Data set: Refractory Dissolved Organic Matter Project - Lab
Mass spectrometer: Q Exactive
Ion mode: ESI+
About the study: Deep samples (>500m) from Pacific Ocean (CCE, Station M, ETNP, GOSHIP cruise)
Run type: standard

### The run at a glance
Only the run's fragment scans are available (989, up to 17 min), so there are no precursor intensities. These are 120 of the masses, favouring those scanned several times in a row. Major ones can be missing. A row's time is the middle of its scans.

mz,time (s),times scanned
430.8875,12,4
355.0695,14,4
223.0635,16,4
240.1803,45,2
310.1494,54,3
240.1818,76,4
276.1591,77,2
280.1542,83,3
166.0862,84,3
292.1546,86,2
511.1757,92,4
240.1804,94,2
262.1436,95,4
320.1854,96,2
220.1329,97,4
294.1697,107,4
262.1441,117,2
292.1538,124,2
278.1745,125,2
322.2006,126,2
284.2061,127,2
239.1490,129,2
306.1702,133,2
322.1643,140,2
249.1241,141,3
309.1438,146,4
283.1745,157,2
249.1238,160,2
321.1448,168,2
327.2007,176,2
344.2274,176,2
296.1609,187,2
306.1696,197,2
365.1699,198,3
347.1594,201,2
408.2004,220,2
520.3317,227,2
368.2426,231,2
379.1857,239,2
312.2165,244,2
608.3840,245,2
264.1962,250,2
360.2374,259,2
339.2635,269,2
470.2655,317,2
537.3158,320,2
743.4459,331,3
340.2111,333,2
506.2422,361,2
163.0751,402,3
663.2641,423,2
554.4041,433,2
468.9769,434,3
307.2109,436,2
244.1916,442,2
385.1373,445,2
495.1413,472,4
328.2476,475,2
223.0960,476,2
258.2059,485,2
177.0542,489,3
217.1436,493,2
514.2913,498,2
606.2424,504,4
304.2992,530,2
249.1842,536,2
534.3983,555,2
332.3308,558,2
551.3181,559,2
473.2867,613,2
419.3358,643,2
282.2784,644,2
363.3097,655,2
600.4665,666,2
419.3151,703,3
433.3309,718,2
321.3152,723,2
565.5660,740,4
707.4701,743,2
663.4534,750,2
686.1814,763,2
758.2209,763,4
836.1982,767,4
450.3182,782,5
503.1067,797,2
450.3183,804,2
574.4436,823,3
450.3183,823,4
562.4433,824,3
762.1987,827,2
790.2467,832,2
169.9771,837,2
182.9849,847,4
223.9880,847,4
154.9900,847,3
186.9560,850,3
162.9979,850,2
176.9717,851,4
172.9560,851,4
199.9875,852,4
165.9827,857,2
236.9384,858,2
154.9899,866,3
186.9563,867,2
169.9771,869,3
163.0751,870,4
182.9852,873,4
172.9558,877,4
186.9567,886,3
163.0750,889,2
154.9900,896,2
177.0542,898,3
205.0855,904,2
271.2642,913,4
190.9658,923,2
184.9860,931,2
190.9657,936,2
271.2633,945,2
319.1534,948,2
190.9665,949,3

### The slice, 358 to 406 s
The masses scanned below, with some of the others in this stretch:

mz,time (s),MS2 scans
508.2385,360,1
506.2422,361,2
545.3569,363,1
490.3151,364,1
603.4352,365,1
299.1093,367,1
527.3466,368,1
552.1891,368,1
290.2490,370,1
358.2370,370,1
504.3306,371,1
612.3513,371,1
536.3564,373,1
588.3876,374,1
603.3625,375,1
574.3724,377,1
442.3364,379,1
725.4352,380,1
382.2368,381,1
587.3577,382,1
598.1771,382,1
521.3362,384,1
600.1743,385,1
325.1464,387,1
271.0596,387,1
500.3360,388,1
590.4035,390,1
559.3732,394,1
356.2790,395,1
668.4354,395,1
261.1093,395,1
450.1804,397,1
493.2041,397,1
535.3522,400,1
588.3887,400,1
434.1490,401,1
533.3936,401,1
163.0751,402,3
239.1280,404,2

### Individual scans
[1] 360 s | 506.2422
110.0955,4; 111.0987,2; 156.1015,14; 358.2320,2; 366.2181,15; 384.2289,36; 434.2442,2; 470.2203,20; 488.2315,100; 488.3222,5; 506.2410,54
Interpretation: Mass differences fit H2O to 488.2315, 2 H2O to 470.2203. Low-mass fragments fit 156.1015 C8H14NO2+.

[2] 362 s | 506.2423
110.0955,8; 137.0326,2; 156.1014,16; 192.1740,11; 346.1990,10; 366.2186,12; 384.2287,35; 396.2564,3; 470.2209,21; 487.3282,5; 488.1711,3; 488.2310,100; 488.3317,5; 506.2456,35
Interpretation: Mass differences fit H2O to 488.2310, 2 H2O to 470.2209. Tentative formulas, best first: C23H42NO7P2+ 0.72. The first would be C23H41NO7P2 as [M+H]+. Under C23H42NO7P2+: peaks explained: 488.2310 C23H40NO6P2+, 470.2209 C23H38NO5P2+, 384.2287 C20H35NO4P+, 366.2186 C20H33NO3P+, 346.1990 C20H28NO4+, 192.1740 C13H22N+, 156.1014 C8H14NO2+, 110.0955 C7H12N+.

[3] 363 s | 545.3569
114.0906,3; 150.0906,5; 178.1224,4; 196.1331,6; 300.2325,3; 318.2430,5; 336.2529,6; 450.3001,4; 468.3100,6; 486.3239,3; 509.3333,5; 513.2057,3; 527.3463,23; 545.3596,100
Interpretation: Ion formula C31H49N2O6+; adduct and structure open. Confidence 0.93.
Assigned peaks: 114.0906 C6H12NO+ | 150.0906 C9H12NO+ | 178.1224 C11H16NO+ | 196.1331 C11H18NO2+ | 336.2529 C20H34NO3+ | 450.3001 C29H40NO3+ | 468.3100 C29H42NO4+ | 527.3463 C31H47N2O5+ | 545.3596 precursor

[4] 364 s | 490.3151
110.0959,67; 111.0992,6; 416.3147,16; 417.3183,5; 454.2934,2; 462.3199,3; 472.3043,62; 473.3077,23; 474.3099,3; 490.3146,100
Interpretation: Ion formula probably C28H44NO6+. Confidence 0.62.
Candidates for C28H43NO6 [M+H]+, with the chance of each: Borrelidin, CC1CC(C)CC(C)C(O)C(C#N)=CC=CCC(C2CCCC2C(=O)O)OC(=O)CC(O)C(C)C1 (0.18) | none of these (0.82)
Assigned peaks: 110.0959 C7H12N+ | 416.3147 C26H42NO3+ | 462.3199 C27H44NO5+ | 472.3043 C28H42NO5+ | 490.3146 precursor

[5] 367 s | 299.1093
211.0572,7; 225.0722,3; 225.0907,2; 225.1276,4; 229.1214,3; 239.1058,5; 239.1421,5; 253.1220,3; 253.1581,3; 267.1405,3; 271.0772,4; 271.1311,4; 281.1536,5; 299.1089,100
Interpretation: Reads as calcium adduct ion (CaC12H23N2O2S+). Confidence 0.54.

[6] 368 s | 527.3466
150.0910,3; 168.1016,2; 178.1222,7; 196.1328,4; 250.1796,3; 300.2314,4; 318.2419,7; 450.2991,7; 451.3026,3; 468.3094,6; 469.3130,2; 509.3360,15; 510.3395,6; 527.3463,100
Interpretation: Ion formula C31H47N2O5+; adduct and structure open. Confidence 0.99.
Assigned peaks: 150.0910 C9H12NO+ | 168.1016 C9H14NO2+ | 178.1222 C11H16NO+ | 196.1328 C11H18NO2+ | 250.1796 C15H24NO2+ | 300.2314 C20H30NO+ | 318.2419 C20H32NO2+ | 450.2991 C29H40NO3+ | 468.3094 C29H42NO4+ | 509.3360 C31H45N2O4+ | 527.3463 precursor

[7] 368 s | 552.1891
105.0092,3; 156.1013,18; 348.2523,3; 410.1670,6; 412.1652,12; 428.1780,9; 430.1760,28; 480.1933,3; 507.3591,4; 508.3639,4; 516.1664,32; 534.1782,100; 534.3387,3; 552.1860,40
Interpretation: Mass differences fit H2O to 534.1782, 2 H2O to 516.1664. Low-mass fragments fit 156.1013 C8H14NO2+.

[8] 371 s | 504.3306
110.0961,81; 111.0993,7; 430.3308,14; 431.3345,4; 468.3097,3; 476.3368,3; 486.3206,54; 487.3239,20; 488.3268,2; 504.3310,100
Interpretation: Ion formula C29H46NO6+; adduct and structure open. Confidence 0.99.
Assigned peaks: 110.0961 C7H12N+ | 430.3308 C27H44NO3+ | 486.3206 C29H44NO5+ | 504.3310 precursor

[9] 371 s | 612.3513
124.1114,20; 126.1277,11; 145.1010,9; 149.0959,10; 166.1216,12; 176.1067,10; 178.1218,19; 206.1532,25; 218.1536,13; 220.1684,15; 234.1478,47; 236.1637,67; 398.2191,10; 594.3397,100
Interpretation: Ion formula probably C35H50NO8+. Confidence 0.61.
Candidates for C35H49NO8 [M+H]+, with the chance of each: CC=C(C)C1OC2(CC(=NOC)C1C)CC1CC(CC=C(C)CC(C)C=CC=C3COC4C(O)C(C)=CC(C(=O)O1)C34O)O2 (0.14) | none of these (0.86)
Assigned peaks: 124.1114 C8H14N+ | 126.1277 C8H16N+ | 145.1010 C11H13+ | 149.0959 C10H13O+ | 166.1216 C10H16NO+ | 176.1067 C11H14NO+ | 178.1218 C11H16NO+ | 206.1532 C13H20NO+ | 218.1536 C14H20NO+ | 220.1684 C14H22NO+ | 234.1478 C14H20NO2+ | 236.1637 C14H22NO2+ | 594.3397 C35H48NO7+

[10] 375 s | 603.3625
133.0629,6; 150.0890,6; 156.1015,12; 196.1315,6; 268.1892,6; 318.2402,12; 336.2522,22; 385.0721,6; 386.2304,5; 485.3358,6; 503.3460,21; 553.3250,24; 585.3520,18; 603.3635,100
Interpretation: Ion formula probably C33H51N2O8+. Confidence 0.65.
Assigned peaks: 156.1015 C8H14NO2+ | 196.1315 C11H18NO2+ | 268.1892 C15H26NO3+ | 336.2522 C20H34NO3+ | 386.2304 C23H32NO4+ | 485.3358 C29H45N2O4+ | 503.3460 C29H47N2O5+ | 553.3250 C32H45N2O6+ | 585.3520 C33H49N2O7+ | 603.3635 precursor

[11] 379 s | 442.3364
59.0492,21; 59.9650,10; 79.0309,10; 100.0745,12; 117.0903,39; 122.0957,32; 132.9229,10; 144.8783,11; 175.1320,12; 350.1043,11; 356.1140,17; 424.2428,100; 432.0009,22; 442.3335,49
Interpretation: Ion formula probably C21H48NO8+. This scan alone may not settle the call.

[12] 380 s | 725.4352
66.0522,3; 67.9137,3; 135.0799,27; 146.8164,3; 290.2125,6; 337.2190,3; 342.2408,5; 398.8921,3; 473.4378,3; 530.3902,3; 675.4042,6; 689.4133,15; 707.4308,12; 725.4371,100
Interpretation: Mass differences fit 2 H2O to 689.4133. Low-mass fragments fit 135.0799 C9H11O+.

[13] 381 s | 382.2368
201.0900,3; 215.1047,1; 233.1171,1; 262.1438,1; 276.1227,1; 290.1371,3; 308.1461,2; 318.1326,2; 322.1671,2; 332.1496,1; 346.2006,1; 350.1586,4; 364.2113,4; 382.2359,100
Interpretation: Ion formula probably C24H32NO3+.

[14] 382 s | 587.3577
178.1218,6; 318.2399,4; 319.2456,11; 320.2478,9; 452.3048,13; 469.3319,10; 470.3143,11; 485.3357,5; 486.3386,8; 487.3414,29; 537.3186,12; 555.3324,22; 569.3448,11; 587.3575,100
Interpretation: Mass differences fit H2O to 569.3448. Tentative formulas, best first: C35H47N4O4+ 0.27.

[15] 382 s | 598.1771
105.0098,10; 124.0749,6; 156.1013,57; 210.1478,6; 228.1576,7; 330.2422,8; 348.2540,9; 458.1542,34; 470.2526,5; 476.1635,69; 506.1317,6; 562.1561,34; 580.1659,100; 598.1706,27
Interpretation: Mass differences fit H2O to 580.1659, 2 H2O to 562.1561. Low-mass fragments fit 156.1013 C8H14NO2+, 124.0749 C7H10NO+.

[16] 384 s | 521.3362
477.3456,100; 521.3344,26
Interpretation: Ion formula C32H45N2O4+; adduct and structure open. Confidence 0.99.
Assigned peaks: 477.3456 C31H45N2O2+ | 521.3344 precursor

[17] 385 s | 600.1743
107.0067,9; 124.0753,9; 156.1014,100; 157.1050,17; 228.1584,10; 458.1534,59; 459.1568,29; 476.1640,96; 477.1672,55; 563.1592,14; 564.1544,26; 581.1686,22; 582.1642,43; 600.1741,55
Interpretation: Mass differences fit H2O to 582.1642. Low-mass fragments fit 156.1014 C8H14NO2+, 124.0753 C7H10NO+.

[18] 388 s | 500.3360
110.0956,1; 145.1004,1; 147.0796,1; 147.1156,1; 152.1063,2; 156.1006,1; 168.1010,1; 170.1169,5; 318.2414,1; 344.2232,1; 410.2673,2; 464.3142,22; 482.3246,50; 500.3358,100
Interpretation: Ion formula C30H46NO5+; adduct and structure open. Confidence 1.00.
Assigned peaks: 152.1063 C9H14NO+ | 170.1169 C9H16NO2+ | 410.2673 C26H36NO3+ | 464.3142 C30H42NO3+ | 482.3246 C30H44NO4+ | 500.3358 precursor

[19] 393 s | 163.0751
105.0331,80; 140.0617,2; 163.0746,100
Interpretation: Ion formula C10H11O2+; adduct and structure open. This scan alone may not settle the call. Confidence 0.98.
Assigned peaks: 105.0331 C7H5O+ | 163.0746 precursor

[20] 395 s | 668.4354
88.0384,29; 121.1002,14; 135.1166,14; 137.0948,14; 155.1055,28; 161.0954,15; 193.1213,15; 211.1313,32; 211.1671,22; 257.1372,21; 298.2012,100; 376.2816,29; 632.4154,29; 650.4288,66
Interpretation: Ion formula probably C36H62NO10+. This scan alone may not settle the call. Confidence 0.79.
Assigned peaks: 88.0384 C3H6NO2+ | 121.1002 C9H13+ | 135.1166 C10H15+ | 137.0948 C9H13O+ | 155.1055 C9H15O2+ | 161.0954 C11H13O+ | 193.1213 C12H17O2+ | 211.1313 C12H19O3+ | 257.1372 C13H21O5+ | 298.2012 C16H28NO4+ | 632.4154 C36H58NO8+

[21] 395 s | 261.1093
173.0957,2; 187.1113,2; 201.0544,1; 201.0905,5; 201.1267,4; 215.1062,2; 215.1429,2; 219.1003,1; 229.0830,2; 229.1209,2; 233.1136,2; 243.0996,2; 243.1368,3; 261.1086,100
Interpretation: Ion formula probably C13H18NaO4+. Confidence 0.60.
Assigned peaks: 173.0957 C12H13O+ | 187.1113 C13H15O+ | 201.0905 C13H13O2+ | 219.1003 C13H15O3+ | 229.0830 C12H14NaO3+ | 233.1136 C12H18NaO3+ | 261.1086 precursor

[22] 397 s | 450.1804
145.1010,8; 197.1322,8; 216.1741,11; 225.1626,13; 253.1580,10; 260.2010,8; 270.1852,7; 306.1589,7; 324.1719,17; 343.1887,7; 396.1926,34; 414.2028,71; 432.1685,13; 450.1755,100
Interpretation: Mass differences fit H2O to 432.1685, HCl to 414.2028. Low-mass fragments fit 145.1010 C11H13+.

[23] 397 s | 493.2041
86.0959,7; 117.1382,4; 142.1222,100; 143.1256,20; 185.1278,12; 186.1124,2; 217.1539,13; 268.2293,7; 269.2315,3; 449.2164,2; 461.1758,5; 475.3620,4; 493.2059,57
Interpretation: Ion formula probably C25H33O10+. This scan alone may not settle the call.

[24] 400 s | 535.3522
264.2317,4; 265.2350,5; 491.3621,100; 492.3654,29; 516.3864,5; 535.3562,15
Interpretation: Mass differences fit CO2 to 491.3621. Tentative formulas, best first: C33H47N2O4+ 0.21.

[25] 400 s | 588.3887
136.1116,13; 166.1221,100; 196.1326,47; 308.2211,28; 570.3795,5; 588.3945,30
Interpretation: Ion formula probably C34H54NO7+. Confidence 0.80.
Assigned peaks: 136.1116 C9H14N+ | 166.1221 C10H16NO+ | 196.1326 C11H18NO2+ | 308.2211 C18H30NO3+

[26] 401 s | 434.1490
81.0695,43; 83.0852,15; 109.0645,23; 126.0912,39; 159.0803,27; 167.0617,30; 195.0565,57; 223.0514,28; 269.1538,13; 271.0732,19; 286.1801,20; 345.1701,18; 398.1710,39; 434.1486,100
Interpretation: Mass differences fit HCl to 398.1710. Low-mass fragments fit 126.0912 C7H12NO+, 109.0645 C7H9O+, 83.0852 C6H11+, 81.0695 C6H9+.

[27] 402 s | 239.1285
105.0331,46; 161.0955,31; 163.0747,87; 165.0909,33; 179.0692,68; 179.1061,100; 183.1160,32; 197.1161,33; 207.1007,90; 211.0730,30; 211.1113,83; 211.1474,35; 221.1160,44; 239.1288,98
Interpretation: Likely formula C13H18O4 ([M+H]+, ion C13H19O4+). Confidence 0.85.
Assigned peaks: 105.0331 C7H5O+ | 161.0955 C11H13O+ | 163.0747 C10H11O2+ | 165.0909 C10H13O2+ | 179.0692 C10H11O3+ | 179.1061 C11H15O2+ | 197.1161 C11H17O3+ | 207.1007 C12H15O3+ | 221.1160 C13H17O3+ | 239.1288 precursor

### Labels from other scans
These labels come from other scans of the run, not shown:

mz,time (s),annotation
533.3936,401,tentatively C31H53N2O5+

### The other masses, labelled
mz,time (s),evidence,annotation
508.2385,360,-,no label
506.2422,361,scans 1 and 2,no label
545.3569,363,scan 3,C31H49N2O6+
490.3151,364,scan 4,tentatively C28H44NO6+
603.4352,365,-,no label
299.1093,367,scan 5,probably a calcium adduct ion
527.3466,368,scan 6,C31H47N2O5+
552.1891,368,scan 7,no label
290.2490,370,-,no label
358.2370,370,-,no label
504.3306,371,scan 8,C29H46NO6+
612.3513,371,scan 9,tentatively C35H50NO8+
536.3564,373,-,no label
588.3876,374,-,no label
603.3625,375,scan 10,tentatively C33H51N2O8+
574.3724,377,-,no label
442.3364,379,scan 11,tentatively C21H48NO8+
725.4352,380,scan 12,no label
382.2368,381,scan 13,tentatively C24H32NO3+
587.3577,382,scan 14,no label
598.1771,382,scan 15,no label
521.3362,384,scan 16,C32H45N2O4+
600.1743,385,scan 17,no label
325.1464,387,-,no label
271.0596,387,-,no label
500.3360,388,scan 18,C30H46NO5+
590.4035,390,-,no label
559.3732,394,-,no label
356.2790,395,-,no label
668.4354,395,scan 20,tentatively C36H62NO10+
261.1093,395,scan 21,tentatively C13H18NaO4+
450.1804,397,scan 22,no label
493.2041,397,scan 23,tentatively C25H33O10+
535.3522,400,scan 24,no label
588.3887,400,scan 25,tentatively C34H54NO7+
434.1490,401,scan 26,no label
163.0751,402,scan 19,probably C10H11O2+
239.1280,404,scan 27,probably C13H18O4 [M+H]+